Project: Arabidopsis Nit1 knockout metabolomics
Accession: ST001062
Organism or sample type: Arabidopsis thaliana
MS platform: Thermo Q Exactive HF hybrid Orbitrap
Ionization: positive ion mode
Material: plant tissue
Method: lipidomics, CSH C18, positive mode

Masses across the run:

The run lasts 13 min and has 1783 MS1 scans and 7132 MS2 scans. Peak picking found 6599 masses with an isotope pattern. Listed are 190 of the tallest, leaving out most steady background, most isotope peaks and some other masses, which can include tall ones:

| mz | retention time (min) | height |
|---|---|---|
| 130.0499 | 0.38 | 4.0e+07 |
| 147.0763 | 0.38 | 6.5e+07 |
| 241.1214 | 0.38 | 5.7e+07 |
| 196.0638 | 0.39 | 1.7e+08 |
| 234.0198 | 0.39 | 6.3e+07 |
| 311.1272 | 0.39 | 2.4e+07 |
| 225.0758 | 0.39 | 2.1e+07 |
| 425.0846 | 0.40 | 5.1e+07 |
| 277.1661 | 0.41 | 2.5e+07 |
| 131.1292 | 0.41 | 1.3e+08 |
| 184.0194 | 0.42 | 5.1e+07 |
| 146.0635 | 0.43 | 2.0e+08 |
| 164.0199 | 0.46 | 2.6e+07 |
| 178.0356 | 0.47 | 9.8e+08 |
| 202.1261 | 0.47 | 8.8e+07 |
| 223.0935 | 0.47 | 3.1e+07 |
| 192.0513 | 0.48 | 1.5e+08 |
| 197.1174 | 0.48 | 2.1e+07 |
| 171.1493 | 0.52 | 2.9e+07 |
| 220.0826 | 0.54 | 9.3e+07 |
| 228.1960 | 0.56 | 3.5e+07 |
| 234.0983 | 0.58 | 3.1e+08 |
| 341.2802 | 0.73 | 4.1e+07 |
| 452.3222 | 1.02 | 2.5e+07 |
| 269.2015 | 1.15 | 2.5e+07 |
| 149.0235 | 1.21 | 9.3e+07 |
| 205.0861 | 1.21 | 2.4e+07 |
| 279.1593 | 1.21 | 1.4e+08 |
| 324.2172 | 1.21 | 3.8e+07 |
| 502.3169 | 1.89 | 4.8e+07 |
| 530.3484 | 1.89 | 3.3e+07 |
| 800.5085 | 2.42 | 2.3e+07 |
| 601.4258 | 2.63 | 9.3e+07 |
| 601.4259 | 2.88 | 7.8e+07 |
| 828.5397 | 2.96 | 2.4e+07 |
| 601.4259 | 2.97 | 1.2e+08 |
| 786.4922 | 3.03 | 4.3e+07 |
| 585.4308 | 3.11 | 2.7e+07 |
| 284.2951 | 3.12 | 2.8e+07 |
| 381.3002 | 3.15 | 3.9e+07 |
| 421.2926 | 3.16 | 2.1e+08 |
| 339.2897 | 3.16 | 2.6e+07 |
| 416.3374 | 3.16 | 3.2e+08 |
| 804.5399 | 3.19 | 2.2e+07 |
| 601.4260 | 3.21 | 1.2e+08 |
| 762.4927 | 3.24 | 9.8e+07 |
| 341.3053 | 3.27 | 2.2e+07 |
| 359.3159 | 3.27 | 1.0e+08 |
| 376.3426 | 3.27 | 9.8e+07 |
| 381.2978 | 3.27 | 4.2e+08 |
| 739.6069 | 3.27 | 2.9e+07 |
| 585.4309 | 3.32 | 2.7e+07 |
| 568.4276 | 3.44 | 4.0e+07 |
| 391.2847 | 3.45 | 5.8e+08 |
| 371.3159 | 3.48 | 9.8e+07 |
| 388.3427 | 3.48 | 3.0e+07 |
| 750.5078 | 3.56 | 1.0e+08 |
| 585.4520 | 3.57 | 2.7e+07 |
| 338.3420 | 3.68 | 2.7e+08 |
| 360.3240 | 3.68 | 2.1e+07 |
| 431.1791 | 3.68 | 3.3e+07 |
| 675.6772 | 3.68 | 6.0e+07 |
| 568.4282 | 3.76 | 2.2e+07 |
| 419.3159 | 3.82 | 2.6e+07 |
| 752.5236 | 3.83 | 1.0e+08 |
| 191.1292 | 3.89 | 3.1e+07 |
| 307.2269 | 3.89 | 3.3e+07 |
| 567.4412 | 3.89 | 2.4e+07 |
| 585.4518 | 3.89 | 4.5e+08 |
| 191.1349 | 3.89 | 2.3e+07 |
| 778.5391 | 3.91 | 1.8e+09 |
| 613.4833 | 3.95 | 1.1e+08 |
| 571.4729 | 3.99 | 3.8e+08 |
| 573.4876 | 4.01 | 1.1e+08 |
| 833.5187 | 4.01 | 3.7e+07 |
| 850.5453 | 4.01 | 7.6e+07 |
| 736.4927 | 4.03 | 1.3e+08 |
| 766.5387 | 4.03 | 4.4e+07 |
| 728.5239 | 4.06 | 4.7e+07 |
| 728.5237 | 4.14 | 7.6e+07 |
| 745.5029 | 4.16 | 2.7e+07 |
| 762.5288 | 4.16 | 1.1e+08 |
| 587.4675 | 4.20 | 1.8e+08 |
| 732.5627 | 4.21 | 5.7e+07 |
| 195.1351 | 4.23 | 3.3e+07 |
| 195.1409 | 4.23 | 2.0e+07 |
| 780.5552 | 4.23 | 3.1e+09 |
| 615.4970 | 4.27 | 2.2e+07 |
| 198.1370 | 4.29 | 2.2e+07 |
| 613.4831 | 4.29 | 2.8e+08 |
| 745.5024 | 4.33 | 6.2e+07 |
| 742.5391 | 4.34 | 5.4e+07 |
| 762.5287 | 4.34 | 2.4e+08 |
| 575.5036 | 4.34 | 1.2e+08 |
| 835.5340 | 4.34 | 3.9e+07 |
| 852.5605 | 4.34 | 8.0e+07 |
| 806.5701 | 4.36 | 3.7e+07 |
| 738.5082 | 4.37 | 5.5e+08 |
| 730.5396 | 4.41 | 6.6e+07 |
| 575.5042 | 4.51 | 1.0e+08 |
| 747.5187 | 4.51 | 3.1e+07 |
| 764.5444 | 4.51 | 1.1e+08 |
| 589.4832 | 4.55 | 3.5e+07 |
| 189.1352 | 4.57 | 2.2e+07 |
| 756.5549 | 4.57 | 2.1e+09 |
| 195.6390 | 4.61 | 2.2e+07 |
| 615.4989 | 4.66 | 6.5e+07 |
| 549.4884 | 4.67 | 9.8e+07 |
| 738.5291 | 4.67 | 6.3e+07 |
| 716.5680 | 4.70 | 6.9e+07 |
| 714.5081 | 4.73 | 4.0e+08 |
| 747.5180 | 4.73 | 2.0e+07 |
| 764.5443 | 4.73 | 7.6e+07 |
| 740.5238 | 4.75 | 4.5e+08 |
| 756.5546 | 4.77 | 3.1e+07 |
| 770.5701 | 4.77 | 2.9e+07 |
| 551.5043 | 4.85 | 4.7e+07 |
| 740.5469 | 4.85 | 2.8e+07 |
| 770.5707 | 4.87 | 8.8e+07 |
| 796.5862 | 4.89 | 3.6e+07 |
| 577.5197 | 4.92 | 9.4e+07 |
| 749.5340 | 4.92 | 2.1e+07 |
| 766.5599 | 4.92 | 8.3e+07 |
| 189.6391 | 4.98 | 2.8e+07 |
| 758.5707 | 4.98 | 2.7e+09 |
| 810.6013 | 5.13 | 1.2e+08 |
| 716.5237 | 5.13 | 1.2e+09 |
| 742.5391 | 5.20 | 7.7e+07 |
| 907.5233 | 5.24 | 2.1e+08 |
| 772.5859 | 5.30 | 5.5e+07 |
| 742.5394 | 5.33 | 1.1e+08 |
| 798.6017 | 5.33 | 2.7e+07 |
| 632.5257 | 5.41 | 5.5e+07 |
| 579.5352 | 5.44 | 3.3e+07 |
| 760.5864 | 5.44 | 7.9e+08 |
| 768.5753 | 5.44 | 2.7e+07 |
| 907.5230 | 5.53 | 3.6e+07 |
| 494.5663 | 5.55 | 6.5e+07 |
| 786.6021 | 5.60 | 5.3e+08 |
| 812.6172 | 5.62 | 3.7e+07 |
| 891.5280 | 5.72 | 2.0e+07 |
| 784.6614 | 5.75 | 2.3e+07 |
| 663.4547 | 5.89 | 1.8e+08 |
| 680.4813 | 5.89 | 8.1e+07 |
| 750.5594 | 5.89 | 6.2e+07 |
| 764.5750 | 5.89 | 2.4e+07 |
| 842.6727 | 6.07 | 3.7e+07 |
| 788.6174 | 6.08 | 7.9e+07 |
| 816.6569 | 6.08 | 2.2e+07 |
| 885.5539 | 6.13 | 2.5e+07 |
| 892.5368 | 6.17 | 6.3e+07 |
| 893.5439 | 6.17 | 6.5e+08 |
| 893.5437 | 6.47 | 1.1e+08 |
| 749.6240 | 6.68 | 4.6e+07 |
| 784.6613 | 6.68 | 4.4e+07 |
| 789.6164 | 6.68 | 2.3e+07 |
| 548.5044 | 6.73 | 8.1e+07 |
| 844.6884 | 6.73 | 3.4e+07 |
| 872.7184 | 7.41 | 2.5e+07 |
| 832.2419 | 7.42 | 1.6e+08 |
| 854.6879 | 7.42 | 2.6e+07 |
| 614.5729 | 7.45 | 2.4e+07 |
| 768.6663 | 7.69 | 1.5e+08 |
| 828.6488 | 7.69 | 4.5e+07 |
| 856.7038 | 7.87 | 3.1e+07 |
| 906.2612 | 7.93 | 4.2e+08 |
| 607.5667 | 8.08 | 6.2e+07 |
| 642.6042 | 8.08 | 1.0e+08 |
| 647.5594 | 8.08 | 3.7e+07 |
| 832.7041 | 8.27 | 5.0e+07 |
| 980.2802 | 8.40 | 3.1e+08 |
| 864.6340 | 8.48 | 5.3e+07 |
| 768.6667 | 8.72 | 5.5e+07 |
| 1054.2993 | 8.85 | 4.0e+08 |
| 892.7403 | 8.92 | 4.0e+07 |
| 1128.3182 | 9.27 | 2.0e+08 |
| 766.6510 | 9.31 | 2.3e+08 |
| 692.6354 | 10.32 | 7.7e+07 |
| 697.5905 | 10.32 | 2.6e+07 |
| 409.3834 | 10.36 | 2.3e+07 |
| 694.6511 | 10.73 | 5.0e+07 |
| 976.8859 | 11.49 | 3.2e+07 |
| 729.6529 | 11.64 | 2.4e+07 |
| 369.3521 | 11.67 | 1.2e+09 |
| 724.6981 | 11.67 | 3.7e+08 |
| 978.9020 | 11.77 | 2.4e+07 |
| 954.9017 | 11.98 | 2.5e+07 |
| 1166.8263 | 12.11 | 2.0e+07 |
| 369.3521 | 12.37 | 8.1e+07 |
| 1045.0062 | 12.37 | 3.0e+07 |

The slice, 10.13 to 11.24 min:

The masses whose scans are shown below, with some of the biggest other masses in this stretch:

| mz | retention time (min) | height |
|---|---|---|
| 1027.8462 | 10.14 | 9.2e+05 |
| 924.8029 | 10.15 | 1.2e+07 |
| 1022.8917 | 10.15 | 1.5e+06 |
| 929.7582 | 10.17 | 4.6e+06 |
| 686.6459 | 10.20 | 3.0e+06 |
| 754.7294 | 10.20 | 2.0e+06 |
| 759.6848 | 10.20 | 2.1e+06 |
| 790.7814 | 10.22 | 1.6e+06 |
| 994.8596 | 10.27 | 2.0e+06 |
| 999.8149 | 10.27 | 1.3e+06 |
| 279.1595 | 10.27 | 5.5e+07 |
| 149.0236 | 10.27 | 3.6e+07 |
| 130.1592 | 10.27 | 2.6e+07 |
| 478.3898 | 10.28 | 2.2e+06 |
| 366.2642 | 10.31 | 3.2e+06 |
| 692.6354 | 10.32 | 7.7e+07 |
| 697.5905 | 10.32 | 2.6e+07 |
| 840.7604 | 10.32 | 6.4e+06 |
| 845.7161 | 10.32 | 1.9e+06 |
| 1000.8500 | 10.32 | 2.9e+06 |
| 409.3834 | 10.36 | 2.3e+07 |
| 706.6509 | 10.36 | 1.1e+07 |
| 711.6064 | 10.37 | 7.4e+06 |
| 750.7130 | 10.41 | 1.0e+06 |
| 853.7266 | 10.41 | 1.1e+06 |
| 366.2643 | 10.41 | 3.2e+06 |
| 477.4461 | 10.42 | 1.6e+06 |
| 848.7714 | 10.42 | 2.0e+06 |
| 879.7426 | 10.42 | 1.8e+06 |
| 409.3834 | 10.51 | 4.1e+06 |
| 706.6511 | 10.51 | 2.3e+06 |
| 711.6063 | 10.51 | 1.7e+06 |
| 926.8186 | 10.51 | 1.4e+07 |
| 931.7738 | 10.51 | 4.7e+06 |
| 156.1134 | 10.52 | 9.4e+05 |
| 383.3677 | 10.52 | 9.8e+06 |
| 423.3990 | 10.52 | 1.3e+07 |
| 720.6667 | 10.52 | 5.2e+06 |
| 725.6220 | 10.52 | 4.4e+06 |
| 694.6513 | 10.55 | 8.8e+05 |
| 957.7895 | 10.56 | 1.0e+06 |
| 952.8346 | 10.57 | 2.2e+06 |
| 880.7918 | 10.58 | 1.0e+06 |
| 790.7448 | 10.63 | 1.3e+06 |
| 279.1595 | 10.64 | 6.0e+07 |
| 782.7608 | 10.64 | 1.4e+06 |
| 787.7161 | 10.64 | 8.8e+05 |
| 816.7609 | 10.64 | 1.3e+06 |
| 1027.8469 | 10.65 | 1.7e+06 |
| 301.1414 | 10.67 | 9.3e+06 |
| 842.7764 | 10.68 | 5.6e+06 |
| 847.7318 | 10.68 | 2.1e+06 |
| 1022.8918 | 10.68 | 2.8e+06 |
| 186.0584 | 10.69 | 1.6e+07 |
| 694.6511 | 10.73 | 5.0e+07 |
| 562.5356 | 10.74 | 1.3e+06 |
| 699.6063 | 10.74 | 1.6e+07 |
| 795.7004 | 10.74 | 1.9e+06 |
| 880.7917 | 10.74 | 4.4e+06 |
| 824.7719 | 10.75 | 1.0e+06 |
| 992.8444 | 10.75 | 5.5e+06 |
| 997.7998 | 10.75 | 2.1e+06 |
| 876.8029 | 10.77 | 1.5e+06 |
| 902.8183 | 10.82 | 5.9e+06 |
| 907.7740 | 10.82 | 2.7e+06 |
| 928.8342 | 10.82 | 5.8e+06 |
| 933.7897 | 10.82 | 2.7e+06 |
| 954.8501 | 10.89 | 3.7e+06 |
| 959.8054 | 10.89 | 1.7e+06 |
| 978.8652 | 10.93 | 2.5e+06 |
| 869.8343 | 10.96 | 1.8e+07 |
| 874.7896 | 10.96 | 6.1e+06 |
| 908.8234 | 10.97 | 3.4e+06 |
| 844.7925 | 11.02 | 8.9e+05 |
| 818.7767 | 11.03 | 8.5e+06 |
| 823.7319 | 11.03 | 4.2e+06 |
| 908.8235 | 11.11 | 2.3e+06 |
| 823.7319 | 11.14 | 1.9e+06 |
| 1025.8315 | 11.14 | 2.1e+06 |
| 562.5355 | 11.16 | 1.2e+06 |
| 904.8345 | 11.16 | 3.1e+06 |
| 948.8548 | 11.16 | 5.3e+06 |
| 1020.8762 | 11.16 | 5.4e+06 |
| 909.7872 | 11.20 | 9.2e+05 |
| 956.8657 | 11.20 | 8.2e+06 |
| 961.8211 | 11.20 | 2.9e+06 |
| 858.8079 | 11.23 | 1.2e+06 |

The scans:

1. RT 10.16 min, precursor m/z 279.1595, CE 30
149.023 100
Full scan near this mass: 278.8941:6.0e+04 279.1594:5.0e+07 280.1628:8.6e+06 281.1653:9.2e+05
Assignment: Tentatively Dibutyl phthalate, CCCCOC(=O)c1ccccc1C(=O)OCCCC or a related isomer (C16H22O4, [M+H]+). Confidence 0.61. Likely class: Benzene and substituted derivatives.
Possible structures for C16H22O4 [M+H]+ (probability):
Dibutyl phthalate, CCCCOC(=O)c1ccccc1C(=O)OCCCC 47%
Diisobutyl phthalate, CC(C)COC(=O)c1ccccc1C(=O)OCC(C)C 6%
Octyl hydrogen phthalate, CCCCCCCCOC(=O)c1ccccc1C(=O)O 5%
none of these 42%
Peaks:
149.023: C8H5O3+

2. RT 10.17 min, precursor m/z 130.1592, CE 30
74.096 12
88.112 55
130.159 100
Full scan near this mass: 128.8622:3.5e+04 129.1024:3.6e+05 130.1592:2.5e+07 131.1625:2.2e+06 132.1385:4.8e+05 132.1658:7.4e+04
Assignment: Ion formula C8H20N+; adduct and structure open. Confidence 1.00. Likely class: Organonitrogen compounds.
Peaks:
74.096: C4H12N+ loss of C4H8
88.112: C5H14N+ loss of C3H6
130.159: C8H20N+ precursor

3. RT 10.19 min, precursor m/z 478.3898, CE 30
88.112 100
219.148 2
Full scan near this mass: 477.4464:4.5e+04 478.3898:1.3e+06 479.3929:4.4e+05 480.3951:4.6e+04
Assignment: Ion formula C29H52NO4+; adduct and structure open. Confidence 0.92. Likely class: Steroids and steroid derivatives.
Peaks:
88.112: C5H14N+

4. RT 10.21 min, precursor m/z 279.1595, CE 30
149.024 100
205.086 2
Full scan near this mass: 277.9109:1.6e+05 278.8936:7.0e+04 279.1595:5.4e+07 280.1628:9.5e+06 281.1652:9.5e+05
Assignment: Tentatively Dibutyl phthalate, CCCCOC(=O)c1ccccc1C(=O)OCCCC or a related isomer (C16H22O4, [M+H]+). Confidence 0.62. Likely class: Benzene and substituted derivatives.
Possible structures for C16H22O4 [M+H]+ (probability):
Dibutyl phthalate, CCCCOC(=O)c1ccccc1C(=O)OCCCC 48%
Diisobutyl phthalate, CC(C)COC(=O)c1ccccc1C(=O)OCC(C)C 7%
Octyl hydrogen phthalate, CCCCCCCCOC(=O)c1ccccc1C(=O)O 5%
MEHP, CCCCC(CC)COC(=O)c1ccccc1C(=O)O 4%
none of these 36%
Peaks:
149.024: C8H5O3+

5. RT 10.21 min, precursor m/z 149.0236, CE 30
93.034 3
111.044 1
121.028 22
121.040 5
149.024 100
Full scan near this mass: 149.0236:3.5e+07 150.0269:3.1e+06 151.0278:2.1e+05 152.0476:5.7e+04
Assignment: Ion formula C8H5O3+; adduct and structure open. Confidence 1.00.
Peaks:
93.034: C6H5O+ loss of C2O2
121.028: C7H5O2+ loss of CO
149.024: C8H5O3+ precursor

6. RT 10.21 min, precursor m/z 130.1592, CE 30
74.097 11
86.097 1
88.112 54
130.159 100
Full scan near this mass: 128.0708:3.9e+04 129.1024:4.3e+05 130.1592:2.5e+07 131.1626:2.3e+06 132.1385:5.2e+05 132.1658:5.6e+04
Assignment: Ion formula C8H20N+; adduct and structure open. Confidence 1.00. Likely class: Organonitrogen compounds.
Peaks:
74.097: C4H12N+ loss of C4H8
88.112: C5H14N+ loss of C3H6
130.159: C8H20N+ precursor

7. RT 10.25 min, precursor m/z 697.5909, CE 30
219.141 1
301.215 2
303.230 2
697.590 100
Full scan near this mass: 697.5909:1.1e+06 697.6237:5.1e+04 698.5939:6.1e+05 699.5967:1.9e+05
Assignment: Ion C47H78NaO2+, likely [M+Na]+ of C47H78O2; structure open. Confidence 0.92. Likely class: Steroids and steroid derivatives. This ion alone may not settle the call.
Peaks:
301.215: C18H30NaO2+
303.230: C18H32NaO2+
697.590: C47H78NaO2+ precursor

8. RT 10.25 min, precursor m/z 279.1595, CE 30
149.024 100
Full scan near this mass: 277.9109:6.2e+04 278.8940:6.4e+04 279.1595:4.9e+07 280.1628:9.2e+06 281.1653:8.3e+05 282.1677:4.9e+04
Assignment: Tentatively Dibutyl phthalate, CCCCOC(=O)c1ccccc1C(=O)OCCCC or a related isomer (C16H22O4, [M+H]+). Confidence 0.61. Likely class: Benzene and substituted derivatives.
Possible structures for C16H22O4 [M+H]+ (probability):
Dibutyl phthalate, CCCCOC(=O)c1ccccc1C(=O)OCCCC 47%
Diisobutyl phthalate, CC(C)COC(=O)c1ccccc1C(=O)OCC(C)C 8%
Octyl hydrogen phthalate, CCCCCCCCOC(=O)c1ccccc1C(=O)O 6%
MEHP, CCCCC(CC)COC(=O)c1ccccc1C(=O)O 4%
none of these 35%
Peaks:
149.024: C8H5O3+

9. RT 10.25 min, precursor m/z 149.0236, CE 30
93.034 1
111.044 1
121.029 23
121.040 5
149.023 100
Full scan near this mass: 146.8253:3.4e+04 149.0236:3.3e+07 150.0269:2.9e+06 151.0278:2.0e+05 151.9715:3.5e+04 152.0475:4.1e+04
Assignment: Ion formula C8H5O3+; adduct and structure open. Confidence 1.00.
Peaks:
93.034: C6H5O+ loss of C2O2
121.029: C7H5O2+ loss of CO
149.023: C8H5O3+ precursor

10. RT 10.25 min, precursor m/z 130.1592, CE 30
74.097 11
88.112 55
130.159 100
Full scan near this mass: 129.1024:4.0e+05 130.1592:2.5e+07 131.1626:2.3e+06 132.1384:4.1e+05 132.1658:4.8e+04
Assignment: Ion formula C8H20N+; adduct and structure open. Confidence 1.00. Likely class: Organonitrogen compounds.
Peaks:
74.097: C4H12N+ loss of C4H8
88.112: C5H14N+ loss of C3H6
130.159: C8H20N+ precursor

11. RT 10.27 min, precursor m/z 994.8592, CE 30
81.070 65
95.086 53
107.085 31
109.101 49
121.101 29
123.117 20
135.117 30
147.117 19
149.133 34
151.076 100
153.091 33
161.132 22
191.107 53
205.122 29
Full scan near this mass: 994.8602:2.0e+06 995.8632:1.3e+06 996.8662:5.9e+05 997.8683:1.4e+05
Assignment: By mass alone: 161.132 C12H17+, 151.076 C9H11O2+, 149.133 C11H17+, 147.117 C11H15+, 135.117 C10H15+, 123.117 C9H15+, 121.101 C9H13+, 109.101 C8H13+, 107.085 C8H11+, 95.086 C7H11+, 81.070 C6H9+.

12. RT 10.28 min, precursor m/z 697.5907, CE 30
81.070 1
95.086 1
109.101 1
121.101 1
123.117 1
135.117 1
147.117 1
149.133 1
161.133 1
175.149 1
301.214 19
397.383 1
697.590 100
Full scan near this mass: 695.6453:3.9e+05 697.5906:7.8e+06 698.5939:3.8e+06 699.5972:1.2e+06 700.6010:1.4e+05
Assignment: Ion C47H78NaO2+, likely [M+Na]+ of C47H78O2; structure open. Confidence 0.77. Likely class: Steroids and steroid derivatives.
Peaks:
95.086: C7H11+
109.101: C8H13+
135.117: C10H15+
147.117: C11H15+
161.133: C12H17+
301.214: C18H30NaO2+
397.383: C29H49+
697.590: C47H78NaO2+ precursor

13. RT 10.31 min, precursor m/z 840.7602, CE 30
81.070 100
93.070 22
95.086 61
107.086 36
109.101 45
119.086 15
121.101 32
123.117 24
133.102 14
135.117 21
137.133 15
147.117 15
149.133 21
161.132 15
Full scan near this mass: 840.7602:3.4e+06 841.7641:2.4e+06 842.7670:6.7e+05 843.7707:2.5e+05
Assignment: Ion C58H98NO2+, likely [M+NH4]+ of C58H94O2; structure open. Confidence 0.72.
Peaks:
81.070: C6H9+
93.070: C7H9+
95.086: C7H11+
107.086: C8H11+
109.101: C8H13+
119.086: C9H11+
121.101: C9H13+
123.117: C9H15+
133.102: C10H13+
135.117: C10H15+
137.133: C10H17+
147.117: C11H15+
149.133: C11H17+
161.132: C12H17+

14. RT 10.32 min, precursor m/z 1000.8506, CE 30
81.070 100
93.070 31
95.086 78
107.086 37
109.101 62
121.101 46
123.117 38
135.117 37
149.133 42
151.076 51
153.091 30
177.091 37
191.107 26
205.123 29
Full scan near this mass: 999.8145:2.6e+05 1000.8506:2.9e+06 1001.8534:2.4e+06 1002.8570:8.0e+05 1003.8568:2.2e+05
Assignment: By mass alone: 153.091 C9H13O2+, 151.076 C9H11O2+, 149.133 C11H17+, 135.117 C10H15+, 123.117 C9H15+, 121.101 C9H13+, 109.101 C8H13+, 107.086 C8H11+, 95.086 C7H11+, 93.070 C7H9+, 81.070 C6H9+.

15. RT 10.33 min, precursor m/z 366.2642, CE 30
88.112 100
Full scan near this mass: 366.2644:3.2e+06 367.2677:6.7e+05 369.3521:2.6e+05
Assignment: Ion formula probably C21H36NO4+. Confidence 0.83.
Peaks:
88.112: C5H14N+

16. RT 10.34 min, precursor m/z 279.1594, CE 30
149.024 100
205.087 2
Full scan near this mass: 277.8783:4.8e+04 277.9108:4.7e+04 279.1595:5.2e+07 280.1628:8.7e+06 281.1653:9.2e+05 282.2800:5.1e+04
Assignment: Tentatively Dibutyl phthalate, CCCCOC(=O)c1ccccc1C(=O)OCCCC or a related isomer (C16H22O4, [M+H]+). Confidence 0.63. Likely class: Benzene and substituted derivatives.
Possible structures for C16H22O4 [M+H]+ (probability):
Dibutyl phthalate, CCCCOC(=O)c1ccccc1C(=O)OCCCC 48%
Diisobutyl phthalate, CC(C)COC(=O)c1ccccc1C(=O)OCC(C)C 7%
Octyl hydrogen phthalate, CCCCCCCCOC(=O)c1ccccc1C(=O)O 5%
MEHP, CCCCC(CC)COC(=O)c1ccccc1C(=O)O 4%
none of these 36%
Peaks:
149.024: C8H5O3+

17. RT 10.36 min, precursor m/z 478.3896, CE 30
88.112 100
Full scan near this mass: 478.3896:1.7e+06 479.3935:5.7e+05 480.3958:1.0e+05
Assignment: Ion formula C29H52NO4+; adduct and structure open. This scan alone may not settle the call. Confidence 0.97.
Peaks:
88.112: C5H14N+

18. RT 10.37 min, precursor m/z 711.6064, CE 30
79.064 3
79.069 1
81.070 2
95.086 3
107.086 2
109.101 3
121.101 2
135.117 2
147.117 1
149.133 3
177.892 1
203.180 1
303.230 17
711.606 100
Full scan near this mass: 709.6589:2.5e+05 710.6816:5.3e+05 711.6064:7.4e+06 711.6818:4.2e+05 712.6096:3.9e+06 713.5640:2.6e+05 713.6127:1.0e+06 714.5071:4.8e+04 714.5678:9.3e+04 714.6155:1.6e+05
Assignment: Ion C48H80NaO2+, likely [M+Na]+ of C48H80O2; structure open. Confidence 0.86. Likely class: Steroids and steroid derivatives. This ion alone may not settle the call.
Peaks:
81.070: C6H9+
95.086: C7H11+
107.086: C8H11+
109.101: C8H13+
121.101: C9H13+
135.117: C10H15+
147.117: C11H15+
149.133: C11H17+
203.180: C15H23+
303.230: C18H32NaO2+
711.606: C48H80NaO2+ precursor

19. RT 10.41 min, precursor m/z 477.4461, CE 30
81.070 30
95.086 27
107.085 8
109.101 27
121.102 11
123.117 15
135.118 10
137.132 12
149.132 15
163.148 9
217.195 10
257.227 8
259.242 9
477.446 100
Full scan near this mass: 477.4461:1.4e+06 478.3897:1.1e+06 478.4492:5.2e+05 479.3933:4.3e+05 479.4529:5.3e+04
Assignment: Ranked ion formulas (unconfirmed): C35H57+ 0.89. Under C35H57+: fragment formulas: 259.242 C19H31+, 257.227 C19H29+, 217.195 C16H25+, 163.148 C12H19+, 149.132 C11H17+, 137.132 C10H17+, 135.118 C10H15+, 123.117 C9H15+, 121.102 C9H13+, 109.101 C8H13+, 107.085 C8H11+, 95.086 C7H11+, 81.070 C6H9+.

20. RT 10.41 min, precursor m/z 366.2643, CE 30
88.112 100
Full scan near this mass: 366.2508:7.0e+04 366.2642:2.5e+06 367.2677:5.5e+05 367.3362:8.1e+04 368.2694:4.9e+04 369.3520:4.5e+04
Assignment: Ion formula probably C21H36NO4+. Confidence 0.83.
Peaks:
88.112: C5H14N+

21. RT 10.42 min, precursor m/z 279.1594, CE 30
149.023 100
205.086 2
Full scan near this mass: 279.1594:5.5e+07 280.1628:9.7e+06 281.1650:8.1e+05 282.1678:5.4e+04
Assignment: Tentatively Dibutyl phthalate, CCCCOC(=O)c1ccccc1C(=O)OCCCC or a related isomer (C16H22O4, [M+H]+). Confidence 0.58. Likely class: Benzene and substituted derivatives. This scan alone may not settle the call.
Possible structures for C16H22O4 [M+H]+ (probability):
Dibutyl phthalate, CCCCOC(=O)c1ccccc1C(=O)OCCCC 44%
Diisobutyl phthalate, CC(C)COC(=O)c1ccccc1C(=O)OCC(C)C 6%
Octyl hydrogen phthalate, CCCCCCCCOC(=O)c1ccccc1C(=O)O 5%
none of these 45%
Peaks:
149.023: C8H5O3+

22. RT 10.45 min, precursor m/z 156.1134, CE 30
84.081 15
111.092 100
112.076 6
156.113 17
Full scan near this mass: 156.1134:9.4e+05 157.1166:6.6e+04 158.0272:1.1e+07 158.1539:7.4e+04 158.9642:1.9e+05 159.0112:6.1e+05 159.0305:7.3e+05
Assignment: Ion C7H14N3O+, likely [M+H]+ of C7H13N3O; structure open. Confidence 0.71. Likely class: Carboxylic acids and derivatives.
Peaks:
84.081: C5H10N+ loss of C2H4N2O
111.092: C6H11N2+ loss of CH3NO
112.076: C6H10NO+ loss of CH4N2
156.113: C7H14N3O+ precursor

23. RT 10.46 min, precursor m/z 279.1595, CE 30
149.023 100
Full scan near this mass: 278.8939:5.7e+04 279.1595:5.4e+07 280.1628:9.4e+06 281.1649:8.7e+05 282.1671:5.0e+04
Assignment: Tentatively Dibutyl phthalate, CCCCOC(=O)c1ccccc1C(=O)OCCCC or a related isomer (C16H22O4, [M+H]+). Confidence 0.61. Likely class: Benzene and substituted derivatives.
Possible structures for C16H22O4 [M+H]+ (probability):
Dibutyl phthalate, CCCCOC(=O)c1ccccc1C(=O)OCCCC 47%
Diisobutyl phthalate, CC(C)COC(=O)c1ccccc1C(=O)OCC(C)C 6%
Octyl hydrogen phthalate, CCCCCCCCOC(=O)c1ccccc1C(=O)O 5%
none of these 42%
Peaks:
149.023: C8H5O3+

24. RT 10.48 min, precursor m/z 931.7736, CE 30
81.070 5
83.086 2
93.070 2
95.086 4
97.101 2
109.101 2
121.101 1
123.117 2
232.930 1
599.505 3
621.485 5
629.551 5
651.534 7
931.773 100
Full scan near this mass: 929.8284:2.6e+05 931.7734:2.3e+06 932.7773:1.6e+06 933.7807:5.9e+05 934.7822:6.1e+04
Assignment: Ion C59H104NaO6+, likely [M+Na]+ of C59H104O6; structure open. Confidence 0.95. Likely class: Glycerolipids.
Peaks:
81.070: C6H9+
83.086: C6H11+
93.070: C7H9+
95.086: C7H11+
97.101: C7H13+
109.101: C8H13+
121.101: C9H13+
123.117: C9H15+
599.505: C39H67O4+
621.485: C39H66NaO4+
629.551: C41H73O4+
931.773: C59H104NaO6+ precursor

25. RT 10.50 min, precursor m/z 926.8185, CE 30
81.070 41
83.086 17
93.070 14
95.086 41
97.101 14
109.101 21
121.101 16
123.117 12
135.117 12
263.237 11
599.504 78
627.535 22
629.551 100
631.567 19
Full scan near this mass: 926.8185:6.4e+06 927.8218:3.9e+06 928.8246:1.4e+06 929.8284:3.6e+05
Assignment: Appears at about the same time as scan 24, and together they fit one molecule, C59H104O6, as [M+Na]+ there and [M+NH4]+ here. Lipid: TG 56:5 (C59H104O6, [M+NH4]+).
Peaks:
81.070: C6H9+
83.086: C6H11+
93.070: C7H9+
95.086: C7H11+
97.101: C7H13+
109.101: C8H13+
121.101: C9H13+
123.117: C9H15+
135.117: C10H15+
263.237: C18H31O+
599.504: C39H67O4+
627.535: C41H71O4+
629.551: C41H73O4+
631.567: C41H75O4+

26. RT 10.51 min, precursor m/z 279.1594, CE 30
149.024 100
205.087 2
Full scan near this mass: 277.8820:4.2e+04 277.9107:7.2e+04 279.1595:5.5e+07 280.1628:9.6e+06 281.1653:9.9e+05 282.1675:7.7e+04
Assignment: Tentatively Dibutyl phthalate, CCCCOC(=O)c1ccccc1C(=O)OCCCC or a related isomer (C16H22O4, [M+H]+). Confidence 0.61. Likely class: Benzene and substituted derivatives.
Possible structures for C16H22O4 [M+H]+ (probability):
Dibutyl phthalate, CCCCOC(=O)c1ccccc1C(=O)OCCCC 47%
Diisobutyl phthalate, CC(C)COC(=O)c1ccccc1C(=O)OCC(C)C 6%
Octyl hydrogen phthalate, CCCCCCCCOC(=O)c1ccccc1C(=O)O 5%
none of these 42%
Peaks:
149.024: C8H5O3+

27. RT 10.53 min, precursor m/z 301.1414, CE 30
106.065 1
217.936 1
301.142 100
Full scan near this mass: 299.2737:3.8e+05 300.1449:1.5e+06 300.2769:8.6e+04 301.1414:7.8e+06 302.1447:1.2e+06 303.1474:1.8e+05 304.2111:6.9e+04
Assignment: Ion formula C16H22NaO4+; adduct and structure open. This scan alone may not settle the call.

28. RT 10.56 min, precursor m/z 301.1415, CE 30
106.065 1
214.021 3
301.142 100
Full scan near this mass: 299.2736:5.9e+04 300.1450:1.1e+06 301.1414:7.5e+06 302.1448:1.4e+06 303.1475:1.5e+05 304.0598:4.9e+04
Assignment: Ion formula C16H22NaO4+; adduct and structure open. This scan alone may not settle the call.

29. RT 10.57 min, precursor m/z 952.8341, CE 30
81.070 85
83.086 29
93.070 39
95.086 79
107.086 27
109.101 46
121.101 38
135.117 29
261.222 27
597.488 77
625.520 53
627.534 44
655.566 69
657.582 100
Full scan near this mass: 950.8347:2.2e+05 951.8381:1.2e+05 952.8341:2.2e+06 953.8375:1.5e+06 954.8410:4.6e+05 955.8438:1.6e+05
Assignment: triacylglycerol; TG 58:6; C61H106O6; [M+NH4]+.
Peaks:
81.070: C6H9+
83.086: C6H11+
93.070: C7H9+
95.086: C7H11+
107.086: C8H11+
109.101: C8H13+
121.101: C9H13+
135.117: C10H15+
261.222: C18H29O+
597.488: C39H65O4+
625.520: C41H69O4+
627.534: C41H71O4+
655.566: C43H75O4+
657.582: C43H77O4+

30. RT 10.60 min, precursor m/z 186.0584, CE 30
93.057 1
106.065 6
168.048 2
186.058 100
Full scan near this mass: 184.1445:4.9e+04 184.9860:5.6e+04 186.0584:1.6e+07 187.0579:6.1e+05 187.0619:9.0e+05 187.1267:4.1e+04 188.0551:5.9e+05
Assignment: Ion formula probably C8H12NO2S+. The call may need more than this one scan. Confidence 0.81.
Peaks:
93.057: C6H7N+•
106.065: C7H8N+ loss of CH4O2S
168.048: C8H10NOS+ loss of H2O
186.058: C8H12NO2S+ precursor

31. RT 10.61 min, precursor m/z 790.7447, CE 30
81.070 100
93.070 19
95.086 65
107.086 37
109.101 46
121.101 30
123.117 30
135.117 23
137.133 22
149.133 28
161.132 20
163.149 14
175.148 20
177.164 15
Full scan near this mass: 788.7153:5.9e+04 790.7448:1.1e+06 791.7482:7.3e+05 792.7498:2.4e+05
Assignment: Ion formula probably C54H96NO2+. Confidence 0.59.
Peaks:
81.070: C6H9+
93.070: C7H9+
95.086: C7H11+
107.086: C8H11+
109.101: C8H13+
121.101: C9H13+
123.117: C9H15+
135.117: C10H15+
137.133: C10H17+
149.133: C11H17+
161.132: C12H17+
163.149: C12H19+
175.148: C13H19+
177.164: C13H21+

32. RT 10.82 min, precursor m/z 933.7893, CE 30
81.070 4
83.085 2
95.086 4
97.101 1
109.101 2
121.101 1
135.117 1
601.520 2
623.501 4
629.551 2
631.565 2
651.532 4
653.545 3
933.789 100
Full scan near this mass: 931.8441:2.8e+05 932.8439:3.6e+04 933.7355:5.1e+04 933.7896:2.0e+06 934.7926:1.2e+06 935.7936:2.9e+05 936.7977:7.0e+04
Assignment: Ion formula probably C59H106NaO6+.
Peaks:
81.070: C6H9+
83.085: C6H11+
95.086: C7H11+
97.101: C7H13+
109.101: C8H13+
121.101: C9H13+
135.117: C10H15+
601.520: C39H69O4+
623.501: C39H68NaO4+
651.532: C41H72NaO4+
933.789: C59H106NaO6+ precursor

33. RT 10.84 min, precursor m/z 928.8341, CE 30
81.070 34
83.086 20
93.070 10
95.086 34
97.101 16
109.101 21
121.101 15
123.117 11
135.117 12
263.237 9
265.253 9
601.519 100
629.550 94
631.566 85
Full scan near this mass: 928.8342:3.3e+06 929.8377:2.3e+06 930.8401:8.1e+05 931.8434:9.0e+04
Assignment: triacylglycerol; TG 56:4; C59H106O6; [M+NH4]+. Only the total of carbons and double bonds is known.
Peaks:
81.070: C6H9+
83.086: C6H11+
93.070: C7H9+
95.086: C7H11+
97.101: C7H13+
109.101: C8H13+
121.101: C9H13+
123.117: C9H15+
135.117: C10H15+
263.237: C18H31O+
265.253: C18H33O+
601.519: C39H69O4+
629.550: C41H73O4+
631.566: C41H75O4+

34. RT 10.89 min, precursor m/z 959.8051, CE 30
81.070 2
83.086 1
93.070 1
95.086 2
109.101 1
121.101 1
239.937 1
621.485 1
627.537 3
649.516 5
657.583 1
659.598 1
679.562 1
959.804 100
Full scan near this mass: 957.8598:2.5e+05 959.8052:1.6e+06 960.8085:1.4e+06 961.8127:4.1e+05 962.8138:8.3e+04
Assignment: Ion formula probably C61H108NaO6+.
Peaks:
81.070: C6H9+
83.086: C6H11+
93.070: C7H9+
95.086: C7H11+
109.101: C8H13+
121.101: C9H13+
621.485: C39H66NaO4+
627.537: C41H71O4+
649.516: C41H70NaO4+
657.583: C43H77O4+
959.804: C61H108NaO6+ precursor

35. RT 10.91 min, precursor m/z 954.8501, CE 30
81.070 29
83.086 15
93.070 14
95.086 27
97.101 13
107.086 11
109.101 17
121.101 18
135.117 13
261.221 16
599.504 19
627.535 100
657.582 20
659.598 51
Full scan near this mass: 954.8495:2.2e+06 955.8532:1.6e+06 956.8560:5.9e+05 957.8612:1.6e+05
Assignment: [M+NH4]+ of TG 58:5, C61H108O6 (rule-based lipid annotation). Sum composition; the individual chains are not resolved.
Peaks:
81.070: C6H9+
83.086: C6H11+
93.070: C7H9+
95.086: C7H11+
97.101: C7H13+
107.086: C8H11+
109.101: C8H13+
121.101: C9H13+
135.117: C10H15+
261.221: C18H29O+
599.504: C39H67O4+
627.535: C41H71O4+
657.582: C43H77O4+
659.598: C43H79O4+

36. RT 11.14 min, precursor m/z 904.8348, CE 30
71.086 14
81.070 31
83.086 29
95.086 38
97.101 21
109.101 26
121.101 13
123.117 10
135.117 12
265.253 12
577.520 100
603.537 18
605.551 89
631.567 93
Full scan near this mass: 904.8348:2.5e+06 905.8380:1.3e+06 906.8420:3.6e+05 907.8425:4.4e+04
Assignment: triacylglycerol; TG 54:2; C57H106O6; [M+NH4]+. Only the total of carbons and double bonds is known.
Peaks:
71.086: C5H11+
81.070: C6H9+
83.086: C6H11+
95.086: C7H11+
97.101: C7H13+
109.101: C8H13+
121.101: C9H13+
123.117: C9H15+
135.117: C10H15+
265.253: C18H33O+
577.520: C37H69O4+
603.537: C39H71O4+
605.551: C39H73O4+
631.567: C41H75O4+

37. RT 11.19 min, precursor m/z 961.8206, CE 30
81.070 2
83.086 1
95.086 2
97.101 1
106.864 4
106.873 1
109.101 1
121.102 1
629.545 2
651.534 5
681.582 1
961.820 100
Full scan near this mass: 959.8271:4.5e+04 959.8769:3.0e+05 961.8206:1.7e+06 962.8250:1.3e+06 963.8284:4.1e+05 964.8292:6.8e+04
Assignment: Ion C61H110NaO6+, likely [M+Na]+ of C61H110O6; structure open. Confidence 0.96. Likely class: Glycerolipids.
Peaks:
81.070: C6H9+
83.086: C6H11+
95.086: C7H11+
97.101: C7H13+
109.101: C8H13+
121.102: C9H13+
961.820: C61H110NaO6+ precursor

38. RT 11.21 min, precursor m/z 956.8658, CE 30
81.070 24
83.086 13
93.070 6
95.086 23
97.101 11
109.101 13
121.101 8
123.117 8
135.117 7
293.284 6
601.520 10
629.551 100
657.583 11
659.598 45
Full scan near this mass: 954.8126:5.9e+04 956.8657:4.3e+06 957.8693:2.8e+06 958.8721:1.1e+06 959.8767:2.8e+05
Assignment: Elutes with scan 37, and the two masses fit one molecule, C61H110O6, as [M+Na]+ there and [M+NH4]+ here. Level 3: TG 58:4 | C61H110O6 | [M+NH4]+. Only the total of carbons and double bonds is known.
Peaks:
81.070: C6H9+
83.086: C6H11+
93.070: C7H9+
95.086: C7H11+
97.101: C7H13+
109.101: C8H13+
121.101: C9H13+
123.117: C9H15+
135.117: C10H15+
293.284: C20H37O+
601.520: C39H69O4+
629.551: C41H73O4+
657.583: C43H77O4+
659.598: C43H79O4+

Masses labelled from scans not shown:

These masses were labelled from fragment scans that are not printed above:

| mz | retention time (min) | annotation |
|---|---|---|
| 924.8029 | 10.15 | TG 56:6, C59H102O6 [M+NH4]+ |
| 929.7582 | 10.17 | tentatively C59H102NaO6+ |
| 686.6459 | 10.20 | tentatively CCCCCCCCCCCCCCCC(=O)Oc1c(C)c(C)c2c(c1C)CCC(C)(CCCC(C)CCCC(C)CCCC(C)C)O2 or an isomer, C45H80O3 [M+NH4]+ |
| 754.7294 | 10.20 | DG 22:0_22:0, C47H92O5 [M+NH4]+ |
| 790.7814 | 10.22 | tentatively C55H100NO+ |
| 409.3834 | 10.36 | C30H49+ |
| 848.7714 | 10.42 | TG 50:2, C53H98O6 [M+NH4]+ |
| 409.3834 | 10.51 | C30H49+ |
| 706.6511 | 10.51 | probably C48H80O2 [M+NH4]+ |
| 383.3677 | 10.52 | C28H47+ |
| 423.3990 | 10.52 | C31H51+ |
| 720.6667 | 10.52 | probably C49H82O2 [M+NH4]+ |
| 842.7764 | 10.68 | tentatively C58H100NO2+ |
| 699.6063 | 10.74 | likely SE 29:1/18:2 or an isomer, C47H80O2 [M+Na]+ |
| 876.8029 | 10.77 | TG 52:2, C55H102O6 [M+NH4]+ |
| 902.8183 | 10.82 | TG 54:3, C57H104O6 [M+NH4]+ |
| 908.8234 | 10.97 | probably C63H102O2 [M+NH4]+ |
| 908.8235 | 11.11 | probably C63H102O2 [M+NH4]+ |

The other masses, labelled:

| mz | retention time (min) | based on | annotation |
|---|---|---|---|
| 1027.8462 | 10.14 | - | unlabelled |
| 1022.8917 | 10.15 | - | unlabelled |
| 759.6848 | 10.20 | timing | probably [M+Na]+ of the molecule that gives 754.7294 (DG 22:0_22:0) |
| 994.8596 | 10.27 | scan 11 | unlabelled |
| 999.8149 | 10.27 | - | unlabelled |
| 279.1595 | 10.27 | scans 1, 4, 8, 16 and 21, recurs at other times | tentatively Dibutyl phthalate or an isomer, C16H22O4 [M+H]+, usually a lab contaminant (perhaps background, or a peak's tail) |
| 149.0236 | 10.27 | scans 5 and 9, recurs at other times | C8H5O3+ (perhaps background, or a peak's tail) |
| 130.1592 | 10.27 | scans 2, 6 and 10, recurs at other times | C8H20N+ (perhaps background, or a peak's tail) |
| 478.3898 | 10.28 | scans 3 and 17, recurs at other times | C29H52NO4+ (perhaps background, or a peak's tail) |
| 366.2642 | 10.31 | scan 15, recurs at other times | tentatively C21H36NO4+ (perhaps background, or a peak's tail) |
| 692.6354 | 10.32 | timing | probably [M+NH4]+ of the molecule that gives 697.5905 (C47H78O2) |
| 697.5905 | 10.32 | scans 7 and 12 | probably C47H78O2 [M+Na]+ |
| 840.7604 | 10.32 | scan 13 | probably C58H94O2 [M+NH4]+ |
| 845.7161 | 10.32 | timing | probably [M+Na]+ of the molecule that gives 840.7604 (C58H94O2) |
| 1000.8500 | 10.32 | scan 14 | unlabelled |
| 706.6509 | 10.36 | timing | probably [M+NH4]+ of the molecule that gives 711.6064 (C48H80O2) |
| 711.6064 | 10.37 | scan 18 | probably C48H80O2 [M+Na]+ |
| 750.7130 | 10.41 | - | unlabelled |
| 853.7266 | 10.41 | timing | probably [M+Na]+ of the molecule that gives 848.7714 (TG 50:2) |
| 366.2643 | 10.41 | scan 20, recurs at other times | tentatively C21H36NO4+ (perhaps background, or a peak's tail) |
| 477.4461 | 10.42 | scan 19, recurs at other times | unlabelled (perhaps background, or a peak's tail) |
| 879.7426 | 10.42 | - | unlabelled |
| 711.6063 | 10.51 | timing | probably [M+Na]+ of the molecule that gives 706.6511 (C48H80O2) |
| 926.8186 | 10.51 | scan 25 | TG 56:5, C59H104O6 [M+NH4]+ |
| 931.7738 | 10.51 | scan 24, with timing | probably [M+Na]+ of the molecule that gives 926.8186 (TG 56:5) |
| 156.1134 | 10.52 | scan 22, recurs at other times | probably C7H13N3O [M+H]+ (perhaps background, or a peak's tail) |
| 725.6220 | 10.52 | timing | probably [M+Na]+ of the molecule that gives 720.6667 (C49H82O2) |
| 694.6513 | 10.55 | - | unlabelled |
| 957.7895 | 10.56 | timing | probably [M+Na]+ of the molecule that gives 952.8346 (TG 58:6) |
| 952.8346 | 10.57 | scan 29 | TG 58:6, C61H106O6 [M+NH4]+ |
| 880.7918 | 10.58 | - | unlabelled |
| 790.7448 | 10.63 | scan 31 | tentatively C54H96NO2+ |
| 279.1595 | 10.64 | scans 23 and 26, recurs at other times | tentatively Dibutyl phthalate or an isomer, C16H22O4 [M+H]+, usually a lab contaminant (perhaps background, or a peak's tail) |
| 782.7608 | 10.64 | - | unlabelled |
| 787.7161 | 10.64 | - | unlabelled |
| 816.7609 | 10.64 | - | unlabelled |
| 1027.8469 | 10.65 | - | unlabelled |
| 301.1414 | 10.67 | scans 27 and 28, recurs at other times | probably C16H22NaO4+ (perhaps background, or a peak's tail) |
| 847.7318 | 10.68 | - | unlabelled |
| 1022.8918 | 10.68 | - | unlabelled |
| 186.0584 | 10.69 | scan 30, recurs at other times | tentatively C8H12NO2S+ (perhaps background, or a peak's tail) |
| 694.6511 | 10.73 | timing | probably [M+NH4]+ of the molecule that gives 699.6063 (likely SE 29:1/18:2 or an isomer) |
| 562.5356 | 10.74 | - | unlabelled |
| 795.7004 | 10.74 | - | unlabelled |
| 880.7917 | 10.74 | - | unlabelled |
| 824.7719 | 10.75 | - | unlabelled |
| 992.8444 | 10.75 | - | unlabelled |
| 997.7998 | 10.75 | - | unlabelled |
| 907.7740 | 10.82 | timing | probably [M+Na]+ of the molecule that gives 902.8183 (TG 54:3) |
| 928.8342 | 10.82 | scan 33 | TG 56:4, C59H106O6 [M+NH4]+ |
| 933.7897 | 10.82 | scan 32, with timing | probably [M+Na]+ of the molecule that gives 928.8342 (TG 56:4) |
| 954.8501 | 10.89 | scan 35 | TG 58:5, C61H108O6 [M+NH4]+ |
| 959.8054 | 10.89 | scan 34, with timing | probably [M+Na]+ of the molecule that gives 954.8501 (TG 58:5) |
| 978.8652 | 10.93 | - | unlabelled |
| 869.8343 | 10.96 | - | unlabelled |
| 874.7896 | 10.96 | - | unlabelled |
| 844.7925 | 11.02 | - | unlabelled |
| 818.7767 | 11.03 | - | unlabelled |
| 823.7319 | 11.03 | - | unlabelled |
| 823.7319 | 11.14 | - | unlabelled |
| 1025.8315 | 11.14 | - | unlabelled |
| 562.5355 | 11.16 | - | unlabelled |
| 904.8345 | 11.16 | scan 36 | TG 54:2, C57H106O6 [M+NH4]+ |
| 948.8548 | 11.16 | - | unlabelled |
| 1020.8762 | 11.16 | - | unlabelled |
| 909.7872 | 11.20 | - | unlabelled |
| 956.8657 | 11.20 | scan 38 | TG 58:4, C61H110O6 [M+NH4]+ |
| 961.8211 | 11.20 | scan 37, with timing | probably [M+Na]+ of the molecule that gives 956.8657 (TG 58:4) |
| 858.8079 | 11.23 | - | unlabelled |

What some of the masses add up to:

- At 10.20 min, 2 masses probably come from one molecule, DG 22:0_22:0 (C47H92O5): 754.7294 [M+NH4]+ and 759.6848 [M+Na]+.
- At 10.32 min, 2 masses probably come from one molecule, C47H78O2: 697.5905 [M+Na]+ and 692.6354 [M+NH4]+.
- At 10.32 min, 2 masses probably come from one molecule, C58H94O2: 840.7604 [M+NH4]+ and 845.7161 [M+Na]+.
- At 10.37 min, 2 masses probably come from one molecule, C48H80O2: 711.6064 [M+Na]+ and 706.6509 [M+NH4]+.
- At 10.42 min, 2 masses probably come from one molecule, TG 50:2 (C53H98O6): 848.7714 [M+NH4]+ and 853.7266 [M+Na]+.
- At 10.51 min, 2 masses probably come from one molecule, TG 56:5 (C59H104O6): 926.8186 [M+NH4]+ and 931.7738 [M+Na]+.
- At 10.51 min, 2 masses probably come from one molecule, C48H80O2: 706.6511 [M+NH4]+ and 711.6063 [M+Na]+.
- At 10.52 min, 2 masses probably come from one molecule, C49H82O2: 720.6667 [M+NH4]+ and 725.6220 [M+Na]+.
- At 10.57 min, 2 masses probably come from one molecule, TG 58:6 (C61H106O6): 952.8346 [M+NH4]+ and 957.7895 [M+Na]+.
- At 10.74 min, 2 masses probably come from one molecule, likely SE 29:1/18:2 or an isomer (C47H80O2): 699.6063 [M+Na]+ and 694.6511 [M+NH4]+.
- At 10.82 min, 2 masses probably come from one molecule, TG 54:3 (C57H104O6): 902.8183 [M+NH4]+ and 907.7740 [M+Na]+.
- At 10.82 min, 2 masses probably come from one molecule, TG 56:4 (C59H106O6): 928.8342 [M+NH4]+ and 933.7897 [M+Na]+.
- At 10.89 min, 2 masses probably come from one molecule, TG 58:5 (C61H108O6): 954.8501 [M+NH4]+ and 959.8054 [M+Na]+.
- At 11.20 min, 2 masses probably come from one molecule, TG 58:4 (C61H110O6): 956.8657 [M+NH4]+ and 961.8211 [M+Na]+.